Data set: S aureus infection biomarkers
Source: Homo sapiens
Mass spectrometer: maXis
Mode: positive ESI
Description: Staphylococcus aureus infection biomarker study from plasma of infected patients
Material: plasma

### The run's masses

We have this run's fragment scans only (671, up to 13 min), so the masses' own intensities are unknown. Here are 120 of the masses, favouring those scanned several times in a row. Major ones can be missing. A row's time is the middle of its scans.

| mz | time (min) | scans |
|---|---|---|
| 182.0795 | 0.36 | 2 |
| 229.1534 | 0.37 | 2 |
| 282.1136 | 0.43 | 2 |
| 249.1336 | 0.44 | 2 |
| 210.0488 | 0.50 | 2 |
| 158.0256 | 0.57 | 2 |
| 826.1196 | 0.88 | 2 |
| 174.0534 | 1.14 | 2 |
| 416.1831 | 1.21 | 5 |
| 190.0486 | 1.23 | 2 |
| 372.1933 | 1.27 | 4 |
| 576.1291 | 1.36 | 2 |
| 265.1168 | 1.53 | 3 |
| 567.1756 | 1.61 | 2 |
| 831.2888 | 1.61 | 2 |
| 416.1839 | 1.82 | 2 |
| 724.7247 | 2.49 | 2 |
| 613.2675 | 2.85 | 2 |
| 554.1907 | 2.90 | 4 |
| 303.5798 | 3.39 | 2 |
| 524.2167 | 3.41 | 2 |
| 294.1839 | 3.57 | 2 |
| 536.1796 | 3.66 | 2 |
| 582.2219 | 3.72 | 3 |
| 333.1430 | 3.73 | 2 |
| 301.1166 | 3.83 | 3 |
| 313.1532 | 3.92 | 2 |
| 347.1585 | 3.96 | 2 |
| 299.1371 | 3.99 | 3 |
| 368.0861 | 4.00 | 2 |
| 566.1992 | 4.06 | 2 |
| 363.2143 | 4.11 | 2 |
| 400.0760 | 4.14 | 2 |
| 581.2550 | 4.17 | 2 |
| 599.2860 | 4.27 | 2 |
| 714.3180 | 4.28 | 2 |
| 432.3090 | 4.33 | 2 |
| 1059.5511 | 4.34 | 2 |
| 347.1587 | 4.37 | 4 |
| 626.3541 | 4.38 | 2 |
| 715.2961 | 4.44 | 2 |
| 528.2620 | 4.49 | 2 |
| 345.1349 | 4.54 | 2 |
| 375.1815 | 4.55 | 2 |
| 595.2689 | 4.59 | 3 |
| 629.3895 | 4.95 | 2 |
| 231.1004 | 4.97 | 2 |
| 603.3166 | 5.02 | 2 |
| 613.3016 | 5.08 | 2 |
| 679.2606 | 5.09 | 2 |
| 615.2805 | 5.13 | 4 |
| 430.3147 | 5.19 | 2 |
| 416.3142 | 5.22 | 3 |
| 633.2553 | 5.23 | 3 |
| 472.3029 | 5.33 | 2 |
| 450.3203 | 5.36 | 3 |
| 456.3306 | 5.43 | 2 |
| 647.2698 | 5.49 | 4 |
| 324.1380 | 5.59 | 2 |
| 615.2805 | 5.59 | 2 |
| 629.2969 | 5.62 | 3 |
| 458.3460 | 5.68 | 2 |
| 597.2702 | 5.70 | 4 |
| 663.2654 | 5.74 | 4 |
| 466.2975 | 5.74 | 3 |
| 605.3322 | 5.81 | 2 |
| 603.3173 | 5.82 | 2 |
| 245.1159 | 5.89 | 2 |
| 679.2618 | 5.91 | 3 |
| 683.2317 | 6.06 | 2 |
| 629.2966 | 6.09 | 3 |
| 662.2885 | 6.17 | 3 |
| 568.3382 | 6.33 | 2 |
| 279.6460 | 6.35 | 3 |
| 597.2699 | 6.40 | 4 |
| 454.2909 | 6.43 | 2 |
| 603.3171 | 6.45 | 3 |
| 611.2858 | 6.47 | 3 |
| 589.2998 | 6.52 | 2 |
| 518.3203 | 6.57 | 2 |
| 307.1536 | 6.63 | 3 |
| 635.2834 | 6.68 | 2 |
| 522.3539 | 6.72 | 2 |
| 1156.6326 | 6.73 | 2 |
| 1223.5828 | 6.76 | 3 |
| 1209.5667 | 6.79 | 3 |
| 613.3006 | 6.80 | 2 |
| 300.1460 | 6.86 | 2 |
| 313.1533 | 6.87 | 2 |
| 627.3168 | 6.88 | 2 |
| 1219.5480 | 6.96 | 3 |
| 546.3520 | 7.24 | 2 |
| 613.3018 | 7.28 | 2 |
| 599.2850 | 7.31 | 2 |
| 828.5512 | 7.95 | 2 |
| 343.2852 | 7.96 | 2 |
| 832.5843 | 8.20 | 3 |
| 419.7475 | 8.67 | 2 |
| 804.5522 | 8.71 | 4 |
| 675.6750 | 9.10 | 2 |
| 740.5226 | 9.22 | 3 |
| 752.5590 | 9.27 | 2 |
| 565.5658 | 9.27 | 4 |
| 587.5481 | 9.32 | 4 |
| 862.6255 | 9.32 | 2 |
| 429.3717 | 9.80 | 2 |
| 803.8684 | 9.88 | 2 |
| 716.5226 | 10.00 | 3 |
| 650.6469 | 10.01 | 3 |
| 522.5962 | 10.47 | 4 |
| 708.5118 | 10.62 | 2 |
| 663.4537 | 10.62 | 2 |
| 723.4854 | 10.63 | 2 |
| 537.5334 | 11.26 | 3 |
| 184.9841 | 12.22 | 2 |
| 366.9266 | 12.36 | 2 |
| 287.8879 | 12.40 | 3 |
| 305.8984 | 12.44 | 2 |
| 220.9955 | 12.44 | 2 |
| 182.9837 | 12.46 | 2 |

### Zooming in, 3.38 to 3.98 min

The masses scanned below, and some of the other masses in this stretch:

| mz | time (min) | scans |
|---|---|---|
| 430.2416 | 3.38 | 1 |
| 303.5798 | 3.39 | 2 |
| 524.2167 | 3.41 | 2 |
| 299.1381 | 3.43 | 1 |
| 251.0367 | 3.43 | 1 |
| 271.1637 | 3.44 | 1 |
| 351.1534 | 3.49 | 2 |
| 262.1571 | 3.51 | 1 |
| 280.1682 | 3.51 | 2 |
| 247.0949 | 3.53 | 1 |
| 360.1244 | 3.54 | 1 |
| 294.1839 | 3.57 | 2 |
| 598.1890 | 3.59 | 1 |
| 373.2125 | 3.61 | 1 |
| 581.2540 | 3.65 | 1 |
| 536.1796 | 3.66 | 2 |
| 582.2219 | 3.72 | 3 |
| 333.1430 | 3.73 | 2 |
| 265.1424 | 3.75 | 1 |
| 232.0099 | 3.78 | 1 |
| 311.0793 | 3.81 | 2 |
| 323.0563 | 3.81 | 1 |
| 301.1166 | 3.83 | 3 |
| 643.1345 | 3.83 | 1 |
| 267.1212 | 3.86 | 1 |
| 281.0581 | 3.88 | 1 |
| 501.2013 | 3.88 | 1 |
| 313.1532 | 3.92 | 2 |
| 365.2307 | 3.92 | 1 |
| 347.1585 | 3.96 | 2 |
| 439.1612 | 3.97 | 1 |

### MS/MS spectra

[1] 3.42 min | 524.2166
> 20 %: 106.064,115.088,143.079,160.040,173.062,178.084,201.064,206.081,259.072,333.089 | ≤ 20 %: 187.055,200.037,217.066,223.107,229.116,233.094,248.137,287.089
Ion formula probably C23H34N5O7S+. (p = 0.65).
Annotated peaks:
  m/z 248.137 C13H18N3O2+
  m/z 229.116 C10H17N2O4+
  m/z 178.084 C10H12NO2+
  m/z 173.062 C8H13O2S+
  m/z 143.079 C6H11N2O2+
  m/z 106.064 C7H8N+

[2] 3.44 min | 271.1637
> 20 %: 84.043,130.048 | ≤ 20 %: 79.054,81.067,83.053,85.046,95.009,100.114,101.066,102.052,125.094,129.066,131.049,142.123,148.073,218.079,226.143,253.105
Ion C13H23N2O4+, likely [M+H]+ of C13H22N2O4; structure open. (p = 0.90). Likely class: Carboxylic acids and derivatives.
Annotated peaks:
  m/z 226.143 C12H20NO3+ loss of CH3NO
  m/z 130.048 C5H8NO3+ loss of C8H15NO
  m/z 129.066 C5H9N2O2+ loss of C8H14O2
  m/z 125.094 C8H13O+ loss of C5H10N2O3
  m/z 84.043 C4H6NO+ loss of C9H17NO3
  m/z 79.054 C6H7+ loss of C7H16N2O4

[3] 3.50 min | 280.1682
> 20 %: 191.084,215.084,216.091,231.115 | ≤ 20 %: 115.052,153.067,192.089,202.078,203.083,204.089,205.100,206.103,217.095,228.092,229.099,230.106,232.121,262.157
Ion formula C19H22NO+; adduct and structure open. (p = 1.00). Likely class: Dibenzocycloheptenes.
Annotated peaks:
  m/z 262.157 C19H20N+ loss of H2O
  m/z 231.115 C18H15+
  m/z 205.100 C16H13+ loss of C3H9NO
  m/z 203.083 C16H11+
  m/z 191.084 C15H11+ loss of C4H11NO
  m/z 153.067 C12H9+ loss of C7H13NO
  m/z 115.052 C9H7+ loss of C10H15NO

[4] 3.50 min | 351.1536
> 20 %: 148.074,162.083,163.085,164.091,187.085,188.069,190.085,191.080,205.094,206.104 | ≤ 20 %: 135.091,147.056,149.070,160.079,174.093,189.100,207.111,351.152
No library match. Ranked ion formulas (unconfirmed): C17H23N2O6+, score 0.77. If right, neutral C17H22N2O6, [M+H]+. If C17H23N2O6+: assigned product ions: 207.111 C11H15N2O2+, 205.094 C11H13N2O2+, 191.080 C10H11N2O2+, 190.085 C11H12NO2+, 189.100 C11H13N2O+, 188.069 C11H10NO2+, 187.085 C11H11N2O+, 164.091 C6H14NO4+, 163.085 C9H11N2O+, 149.070 C8H9N2O+, 148.074 C9H10NO+, 147.056 C8H7N2O+, 135.091 C8H11N2+. Precursor loses C6H10O4 to 205.094, C8H13NO5 to 148.074.

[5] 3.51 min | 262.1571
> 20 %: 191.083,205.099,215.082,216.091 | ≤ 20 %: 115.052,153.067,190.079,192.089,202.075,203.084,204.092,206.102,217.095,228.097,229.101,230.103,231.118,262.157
Ion formula C19H20N+; adduct and structure open. (p = 1.00). Likely class: Dibenzocycloheptenes.
Annotated peaks:
  m/z 262.157 precursor
  m/z 205.099 C16H13+ loss of C3H7N
  m/z 203.084 C16H11+ loss of C3H9N
  m/z 191.083 C15H11+ loss of C4H9N
  m/z 115.052 C9H7+ loss of C10H13N

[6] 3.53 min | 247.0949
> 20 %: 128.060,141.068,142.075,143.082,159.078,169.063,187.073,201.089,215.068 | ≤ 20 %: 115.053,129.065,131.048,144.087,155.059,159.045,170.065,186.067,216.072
Ion C14H15O4+, likely [M+H]+ of C14H14O4; structure open. (p = 0.81).
Annotated peaks:
  m/z 215.068 C13H11O3+ loss of CH4O
  m/z 201.089 C13H13O2+ loss of CH2O2
  m/z 187.073 C12H11O2+ loss of C2H4O2
  m/z 169.063 C12H9O+ loss of C2H6O3
  m/z 159.078 C11H11O+ loss of C3H4O3
  m/z 141.068 C11H9+ loss of C3H6O4
  m/z 131.048 C9H7O+ loss of C5H8O3
  m/z 115.053 C9H7+ loss of C5H8O4

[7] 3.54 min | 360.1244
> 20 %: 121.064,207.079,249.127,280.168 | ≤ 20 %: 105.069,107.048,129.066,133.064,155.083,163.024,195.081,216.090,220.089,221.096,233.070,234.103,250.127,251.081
Ion C19H22NO4S+, likely [M+H]+ of C19H21NO4S; structure open. (p = 0.89). Likely class: Dibenzocycloheptenes.
Ranked candidates for C19H21NO4S [M+H]+:
  CNCCC=C1c2ccccc2CCc2ccc(OS(=O)(=O)O)cc21 (in silico): 0.13
  CNCCC=C1c2ccccc2CCc2cc(OS(=O)(=O)O)ccc21 (in silico): 0.07
  none of these: 0.80
Annotated peaks:
  m/z 280.168 C19H22NO+ loss of SO3
  m/z 207.079 C15H11O+ loss of C4H11NO3S
  m/z 195.081 C11H15OS+ loss of C8H7NO3
  m/z 155.083 C12H11+
  m/z 133.064 C9H9O+
  m/z 121.064 C8H9O+
  m/z 107.048 C7H7O+
  m/z 105.069 C8H9+

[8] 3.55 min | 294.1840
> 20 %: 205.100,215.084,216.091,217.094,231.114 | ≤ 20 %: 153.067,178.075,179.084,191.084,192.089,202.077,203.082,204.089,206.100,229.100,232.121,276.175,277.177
Ion C20H24NO+, likely [M+H]+ of C20H23NO; structure open. (p = 0.99). Likely class: Dibenzocycloheptenes.
Ranked candidates for C20H23NO [M+H]+:
  E-10-Hydroxyamitriptyline, CN(C)CCC=C1c2ccccc2CC(O)c2ccccc21: 0.47
  CN(C)CCCC1(O)C=c2ccccc2=Cc2ccccc21: 0.09
  CN(C)CCCC1(O)c2ccccc2C=Cc2ccccc21: 0.05
  none of these: 0.39
Annotated peaks:
  m/z 276.175 C20H22N+ loss of H2O
  m/z 231.114 C18H15+
  m/z 205.100 C16H13+ loss of C4H11NO
  m/z 191.084 C15H11+ loss of C5H13NO
  m/z 179.084 C14H11+ loss of C6H13NO
  m/z 153.067 C12H9+ loss of C8H15NO

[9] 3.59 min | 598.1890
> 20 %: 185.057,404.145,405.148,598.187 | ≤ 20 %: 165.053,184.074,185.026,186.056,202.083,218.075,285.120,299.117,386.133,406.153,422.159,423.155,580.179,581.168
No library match. No confident formula. Precursor loses H2O to 580.179, C6H8O6 to 422.159.

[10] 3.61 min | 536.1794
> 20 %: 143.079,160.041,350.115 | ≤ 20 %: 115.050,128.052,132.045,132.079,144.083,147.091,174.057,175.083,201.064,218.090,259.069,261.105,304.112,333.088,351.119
[M+H]+ of C23H29N5O8S; a weak lead is CCN1CCN(C(=O)NC(C(=O)NC(C(=O)O)C2NC(C(=O)O)C(C)(C)S2)c2ccccc2)C(=O)C1=O or something close to it. (p = 0.69). Likely class: Carboxylic acids and derivatives.
Annotated peaks:
  m/z 218.090 C11H12N3O2+
  m/z 174.057 C7H12NO2S+
  m/z 160.041 C6H10NO2S+
  m/z 147.091 C9H11N2+
  m/z 143.079 C6H11N2O2+
  m/z 132.079 C9H10N+
  m/z 132.045 C8H6NO+
  m/z 128.052 C6H10NS+
  m/z 115.050 C4H7N2O2+

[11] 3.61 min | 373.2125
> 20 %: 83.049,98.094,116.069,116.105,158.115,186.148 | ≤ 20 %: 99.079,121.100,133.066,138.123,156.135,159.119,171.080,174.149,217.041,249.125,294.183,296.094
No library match. No confident formula. By mass alone: 174.149 C9H20NO2+, 116.069 C5H10NO2+, 98.094 C6H12N+.

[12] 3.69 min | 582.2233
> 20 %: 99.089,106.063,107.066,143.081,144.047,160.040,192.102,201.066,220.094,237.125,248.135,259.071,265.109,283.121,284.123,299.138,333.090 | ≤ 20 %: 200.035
Ion C25H36N5O9S+, likely [M+H]+ of C25H35N5O9S; structure open. (p = 0.72).
Ranked candidates for C25H35N5O9S [M+H]+:
  CCOC(=O)C(NC(=O)C(NC(=O)NCCN(CC)C(=O)C(=O)O)c1ccccc1)C1NC(C(=O)O)C(C)(C)S1 (in silico): 0.15
  none of these: 0.85
Annotated peaks:
  m/z 220.094 C12H14NO3+
  m/z 200.035 C8H10NO3S+
  m/z 192.102 C11H14NO2+
  m/z 144.047 C6H10NOS+
  m/z 143.081 C6H11N2O2+
  m/z 106.063 C7H8N+
  m/z 99.089 C5H11N2+

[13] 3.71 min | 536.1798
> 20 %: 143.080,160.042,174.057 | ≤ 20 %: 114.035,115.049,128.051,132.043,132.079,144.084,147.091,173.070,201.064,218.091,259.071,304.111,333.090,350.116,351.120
[M+H]+ of C23H29N5O8S; a weak lead is CCN1CCN(C(=O)NC(C(=O)NC(C(=O)O)C2NC(C(=O)O)C(C)(C)S2)c2ccccc2)C(=O)C1=O or something close to it. (p = 0.69). Likely class: Carboxylic acids and derivatives.
Annotated peaks:
  m/z 218.091 C11H12N3O2+
  m/z 174.057 C7H12NO2S+
  m/z 160.042 C6H10NO2S+
  m/z 147.091 C9H11N2+
  m/z 143.080 C6H11N2O2+
  m/z 132.079 C9H10N+
  m/z 132.043 C8H6NO+
  m/z 128.051 C6H10NS+
  m/z 115.049 C4H7N2O2+

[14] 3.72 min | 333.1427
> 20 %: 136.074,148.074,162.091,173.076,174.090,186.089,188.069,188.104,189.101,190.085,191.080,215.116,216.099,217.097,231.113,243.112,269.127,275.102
Ion formula probably C17H21N2O5+. (p = 0.52).
Annotated peaks:
  m/z 275.102 C14H15N2O4+ loss of C3H6O
  m/z 269.127 C16H17N2O2+ loss of CH2O2 + H2O
  m/z 243.112 C14H15N2O2+ loss of C3H6O3
  m/z 231.113 C13H15N2O2+ loss of C4H6O3
  m/z 217.097 C12H13N2O2+ loss of C5H8O3
  m/z 216.099 C13H14NO2+ loss of C4H7NO3
  m/z 215.116 C13H15N2O+ loss of C4H6O4
  m/z 191.080 C10H11N2O2+ loss of C7H10O3
  m/z 190.085 C11H12NO2+ loss of C6H9NO3
  m/z 189.101 C11H13N2O+ loss of C6H8O4
  m/z 188.104 C12H14NO+ loss of C5H7NO4
  m/z 188.069 C11H10NO2+ loss of C6H11NO3
  m/z 186.089 C12H12NO+ loss of C5H9NO4
  m/z 174.090 C11H12NO+ loss of C6H9NO4
  m/z 162.091 C10H12NO+ loss of C7H9NO4
  m/z 148.074 C9H10NO+ loss of C8H11NO4
  m/z 136.074 C8H10NO+ loss of C9H11NO4

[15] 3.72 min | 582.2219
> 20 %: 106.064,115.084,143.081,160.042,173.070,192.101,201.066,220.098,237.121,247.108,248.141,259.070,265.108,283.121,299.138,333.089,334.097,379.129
Ion C25H36N5O9S+, likely [M+H]+ of C25H35N5O9S; structure open. (p = 0.74).
Ranked candidates for C25H35N5O9S [M+H]+:
  CCOC(=O)C(NC(=O)C(NC(=O)NCCN(CC)C(=O)C(=O)O)c1ccccc1)C1NC(C(=O)O)C(C)(C)S1 (in silico): 0.15
  none of these: 0.85
Annotated peaks:
  m/z 237.121 C12H17N2O3+
  m/z 220.098 C9H18NO3S+
  m/z 192.101 C11H14NO2+
  m/z 173.070 C10H9N2O+
  m/z 160.042 C6H10NO2S+
  m/z 143.081 C6H11N2O2+
  m/z 106.064 C7H8N+

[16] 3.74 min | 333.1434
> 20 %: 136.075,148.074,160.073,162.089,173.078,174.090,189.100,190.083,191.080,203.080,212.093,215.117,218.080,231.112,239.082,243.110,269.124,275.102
Ion formula probably C17H21N2O5+. (p = 0.52).
Annotated peaks:
  m/z 275.102 C14H15N2O4+ loss of C3H6O
  m/z 243.110 C14H15N2O2+ loss of C3H6O3
  m/z 239.082 C14H11N2O2+
  m/z 231.112 C13H15N2O2+ loss of C4H6O3
  m/z 218.080 C12H12NO3+ loss of C5H9NO2
  m/z 215.117 C13H15N2O+ loss of C4H6O4
  m/z 203.080 C11H11N2O2+ loss of C6H10O3
  m/z 191.080 C10H11N2O2+ loss of C7H10O3
  m/z 190.083 C11H12NO2+ loss of C6H9NO3
  m/z 189.100 C11H13N2O+ loss of C6H8O4
  m/z 174.090 C11H12NO+ loss of C6H9NO4
  m/z 173.078 C8H13O4+ loss of C9H8N2O
  m/z 162.089 C10H12NO+ loss of C7H9NO4
  m/z 160.073 C10H10NO+ loss of C7H11NO4
  m/z 148.074 C9H10NO+ loss of C8H11NO4
  m/z 136.075 C8H10NO+ loss of C9H11NO4

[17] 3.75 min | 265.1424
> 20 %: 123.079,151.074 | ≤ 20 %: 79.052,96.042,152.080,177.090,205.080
Tentatively Gamma-CEHC, Cc1c(O)cc2c(c1C)OC(C)(CCC(=O)O)CC2 (C15H20O4, [M+H]+). (p = 0.58). Likely class: Benzopyrans.
Ranked candidates for C15H20O4 [M+H]+:
  Gamma-CEHC, Cc1c(O)cc2c(c1C)OC(C)(CCC(=O)O)CC2: 0.58
  Cc1cc2c(c(C)c1O)CC(CC(=O)O)C(C)(C)O2: 0.05
  Cc1cc2c(c(C)c1O)CCC(C)(CCC(=O)O)O2: 0.04
  Cc1cc(O)c(C)c2c1OC(C)(CCC(=O)O)CC2: 0.03
  none of these: 0.30
Annotated peaks:
  m/z 177.090 C11H13O2+ loss of C4H8O2
  m/z 151.074 C9H11O2+ loss of C6H10O2
  m/z 123.079 C8H11O+ loss of C7H10O3
  m/z 79.052 C6H7+ loss of C9H14O4

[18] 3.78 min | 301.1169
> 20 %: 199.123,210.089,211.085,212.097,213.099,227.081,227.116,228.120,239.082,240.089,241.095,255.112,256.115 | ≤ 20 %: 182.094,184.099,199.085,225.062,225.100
Ion C16H17N2O4+, likely [M+H]+ of C16H16N2O4; structure open. (p = 0.82).
Annotated peaks:
  m/z 255.112 C15H15N2O2+ loss of CH2O2
  m/z 241.095 C14H13N2O2+ loss of C2H4O2
  m/z 227.116 C14H15N2O+ loss of C2H2O3
  m/z 227.081 C13H11N2O2+ loss of C3H6O2
  m/z 225.100 C14H13N2O+ loss of C2H4O3
  m/z 225.062 C13H9N2O2+ loss of C3H8O2
  m/z 213.099 C13H13N2O+ loss of C3H4O3
  m/z 211.085 C13H11N2O+ loss of C3H6O3
  m/z 210.089 C14H12NO+ loss of C2H5NO3
  m/z 199.123 C13H15N2+ loss of C3H2O4
  m/z 199.085 C12H11N2O+ loss of C4H6O3
  m/z 182.094 C13H12N+ loss of C3H5NO4

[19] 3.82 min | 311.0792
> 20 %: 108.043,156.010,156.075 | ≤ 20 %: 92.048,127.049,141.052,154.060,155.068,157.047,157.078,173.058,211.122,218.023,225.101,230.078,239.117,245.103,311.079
Ion formula C12H15N4O4S+; adduct and structure open. (p = 1.00). Likely class: Benzene and substituted derivatives.
Annotated peaks:
  m/z 311.079 precursor
  m/z 245.103 C12H13N4O2+ loss of H2O2S
  m/z 218.023 C6H8N3O4S+ loss of C6H7N
  m/z 156.075 C6H10N3O2+ loss of C6H5NO2S
  m/z 156.010 C6H6NO2S+ loss of C6H9N3O2
  m/z 155.068 C8H11O3+ loss of C4H4N4OS
  m/z 154.060 C6H8N3O2+ loss of C6H7NO2S
  m/z 127.049 C5H7N2O2+ loss of C7H8N2O2S
  m/z 108.043 C6H6NO+
  m/z 92.048 C6H6N+

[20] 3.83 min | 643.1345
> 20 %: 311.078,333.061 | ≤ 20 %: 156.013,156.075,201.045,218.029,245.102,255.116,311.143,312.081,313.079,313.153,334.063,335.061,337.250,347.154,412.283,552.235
Ion formula C24H28N8NaO8S2+; adduct and structure open. (p = 1.00) Likely class: Benzene and substituted derivatives.

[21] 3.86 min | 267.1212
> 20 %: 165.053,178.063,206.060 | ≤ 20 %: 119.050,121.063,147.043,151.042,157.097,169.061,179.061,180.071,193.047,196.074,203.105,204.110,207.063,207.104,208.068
Ion formula probably C14H19O5+. Much of the strong signal is not assigned to this ion.

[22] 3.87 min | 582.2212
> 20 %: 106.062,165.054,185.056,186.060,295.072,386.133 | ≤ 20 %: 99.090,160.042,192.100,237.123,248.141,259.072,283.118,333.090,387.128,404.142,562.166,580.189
Ion formula probably C25H36N5O9S+. A better scan would help confirm this. (p = 0.74).
Annotated peaks:
  m/z 192.100 C11H14NO2+
  m/z 165.054 C9H9O3+
  m/z 160.042 C6H10NO2S+
  m/z 99.090 C5H11N2+

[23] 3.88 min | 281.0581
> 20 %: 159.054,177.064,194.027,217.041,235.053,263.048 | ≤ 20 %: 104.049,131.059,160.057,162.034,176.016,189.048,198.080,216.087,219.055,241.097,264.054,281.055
Ion C12H13N2O4S+, likely [M+H]+ of C12H12N2O4S; structure open. A better scan would help confirm this. (p = 0.83).
Annotated peaks:
  m/z 281.055 precursor
  m/z 263.048 C12H11N2O3S+ loss of H2O
  m/z 235.053 C11H11N2O2S+ loss of CH2O2
  m/z 219.055 C11H11N2OS+ loss of CH2O3
  m/z 217.041 C11H9N2OS+ loss of CH2O2 + H2O
  m/z 194.027 C9H8NO2S+ loss of C3H5NO2
  m/z 189.048 C10H9N2S+ loss of C2H4O4
  m/z 177.064 C9H9N2O2+ loss of C3H4O2S
  m/z 176.016 C9H6NOS+ loss of C3H7NO3
  m/z 162.034 C9H8NS+ loss of C3H5NO4
  m/z 159.054 C9H7N2O+ loss of C3H6O3S
  m/z 131.059 C8H7N2+ loss of C4H6O4S
  m/z 104.049 C7H6N+ loss of C5H7NO4S

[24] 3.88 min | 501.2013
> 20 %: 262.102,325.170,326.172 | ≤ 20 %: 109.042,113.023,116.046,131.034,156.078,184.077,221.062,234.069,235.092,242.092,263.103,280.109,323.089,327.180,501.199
Ion C26H30FN2O7+, likely [M+H]+ of C26H29FN2O7; structure open. (p = 0.92).
Ranked candidates for C26H29FN2O7 [M+H]+:
  CN(C)CCC=C(c1ccc(F)cc1)c1ccc(C#N)cc1COC1OC(C(=O)O)C(O)C(O)C1O (in silico): 0.09
  CCN(CCCC1(c2ccc(F)cc2)OCc2cc(C#N)ccc21)C1OC(C(=O)O)C(O)C(O)C1O (in silico): 0.03
  C[N+](C)(CCCC1(c2ccc(F)cc2)OCc2cc(C#N)ccc21)C1OC(C(=O)[O-])C(O)C(O)C1O (in silico): 0.03
  none of these: 0.85
Annotated peaks:
  m/z 501.199 precursor
  m/z 325.170 C20H22FN2O+ loss of C6H8O6
  m/z 262.102 C18H13FN+
  m/z 234.069 C16H9FN+
  m/z 109.042 C7H6F+

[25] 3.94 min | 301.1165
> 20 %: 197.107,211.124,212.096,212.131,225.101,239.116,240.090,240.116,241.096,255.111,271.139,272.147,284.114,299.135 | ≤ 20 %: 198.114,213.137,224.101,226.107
Ion formula probably C16H17N2O4+. (p = 0.84).
Annotated peaks:
  m/z 255.111 C15H15N2O2+ loss of CH2O2
  m/z 241.096 C14H13N2O2+ loss of C2H4O2
  m/z 239.116 C15H15N2O+ loss of CH2O3
  m/z 225.101 C14H13N2O+ loss of C2H4O3
  m/z 197.107 C13H13N2+ loss of C3H4O4

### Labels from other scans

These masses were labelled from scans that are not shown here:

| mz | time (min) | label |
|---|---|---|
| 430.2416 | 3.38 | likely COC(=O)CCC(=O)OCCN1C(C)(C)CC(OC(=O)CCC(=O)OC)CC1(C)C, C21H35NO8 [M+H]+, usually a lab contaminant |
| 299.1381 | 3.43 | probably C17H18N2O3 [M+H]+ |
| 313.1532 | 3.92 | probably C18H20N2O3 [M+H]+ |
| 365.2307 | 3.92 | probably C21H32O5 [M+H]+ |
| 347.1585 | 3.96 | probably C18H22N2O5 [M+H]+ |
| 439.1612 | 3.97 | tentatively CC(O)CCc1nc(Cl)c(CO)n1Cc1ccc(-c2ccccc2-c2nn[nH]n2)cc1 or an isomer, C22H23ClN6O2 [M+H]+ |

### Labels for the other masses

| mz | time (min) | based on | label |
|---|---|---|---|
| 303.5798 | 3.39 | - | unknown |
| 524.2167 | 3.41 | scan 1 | tentatively C23H34N5O7S+ |
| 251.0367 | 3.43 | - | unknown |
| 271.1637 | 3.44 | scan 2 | probably C13H22N2O4 [M+H]+ |
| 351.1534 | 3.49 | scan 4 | unknown |
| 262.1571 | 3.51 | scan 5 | C19H20N+ |
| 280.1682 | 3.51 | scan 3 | C19H22NO+ |
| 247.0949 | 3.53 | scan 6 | probably C14H14O4 [M+H]+ |
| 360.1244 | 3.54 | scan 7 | probably C19H21NO4S [M+H]+ |
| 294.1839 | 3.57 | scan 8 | probably C20H23NO [M+H]+ |
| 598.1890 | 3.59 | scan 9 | unknown |
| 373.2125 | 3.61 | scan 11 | unknown |
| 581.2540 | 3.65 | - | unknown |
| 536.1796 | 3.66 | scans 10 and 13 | tentatively CCN1CCN(C(=O)NC(C(=O)NC(C(=O)O)C2NC(C(=O)O)C(C)(C)S2)c2ccccc2)C(=O)C1=O or an isomer, C23H29N5O8S [M+H]+ |
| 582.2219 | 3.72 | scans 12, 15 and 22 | probably C25H35N5O9S [M+H]+ |
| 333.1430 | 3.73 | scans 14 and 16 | tentatively C17H21N2O5+ |
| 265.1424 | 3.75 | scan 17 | tentatively Gamma-CEHC, C15H20O4 [M+H]+ |
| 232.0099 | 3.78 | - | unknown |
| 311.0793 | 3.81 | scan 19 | C12H15N4O4S+ |
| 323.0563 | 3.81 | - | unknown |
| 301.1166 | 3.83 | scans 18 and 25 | probably C16H16N2O4 [M+H]+ |
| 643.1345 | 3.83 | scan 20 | C24H28N8NaO8S2+ |
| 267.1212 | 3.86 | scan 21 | tentatively C14H19O5+ (the spectrum may be mixed) |
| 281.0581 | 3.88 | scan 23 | probably C12H12N2O4S [M+H]+ |
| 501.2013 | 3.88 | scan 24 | probably C26H29FN2O7 [M+H]+ |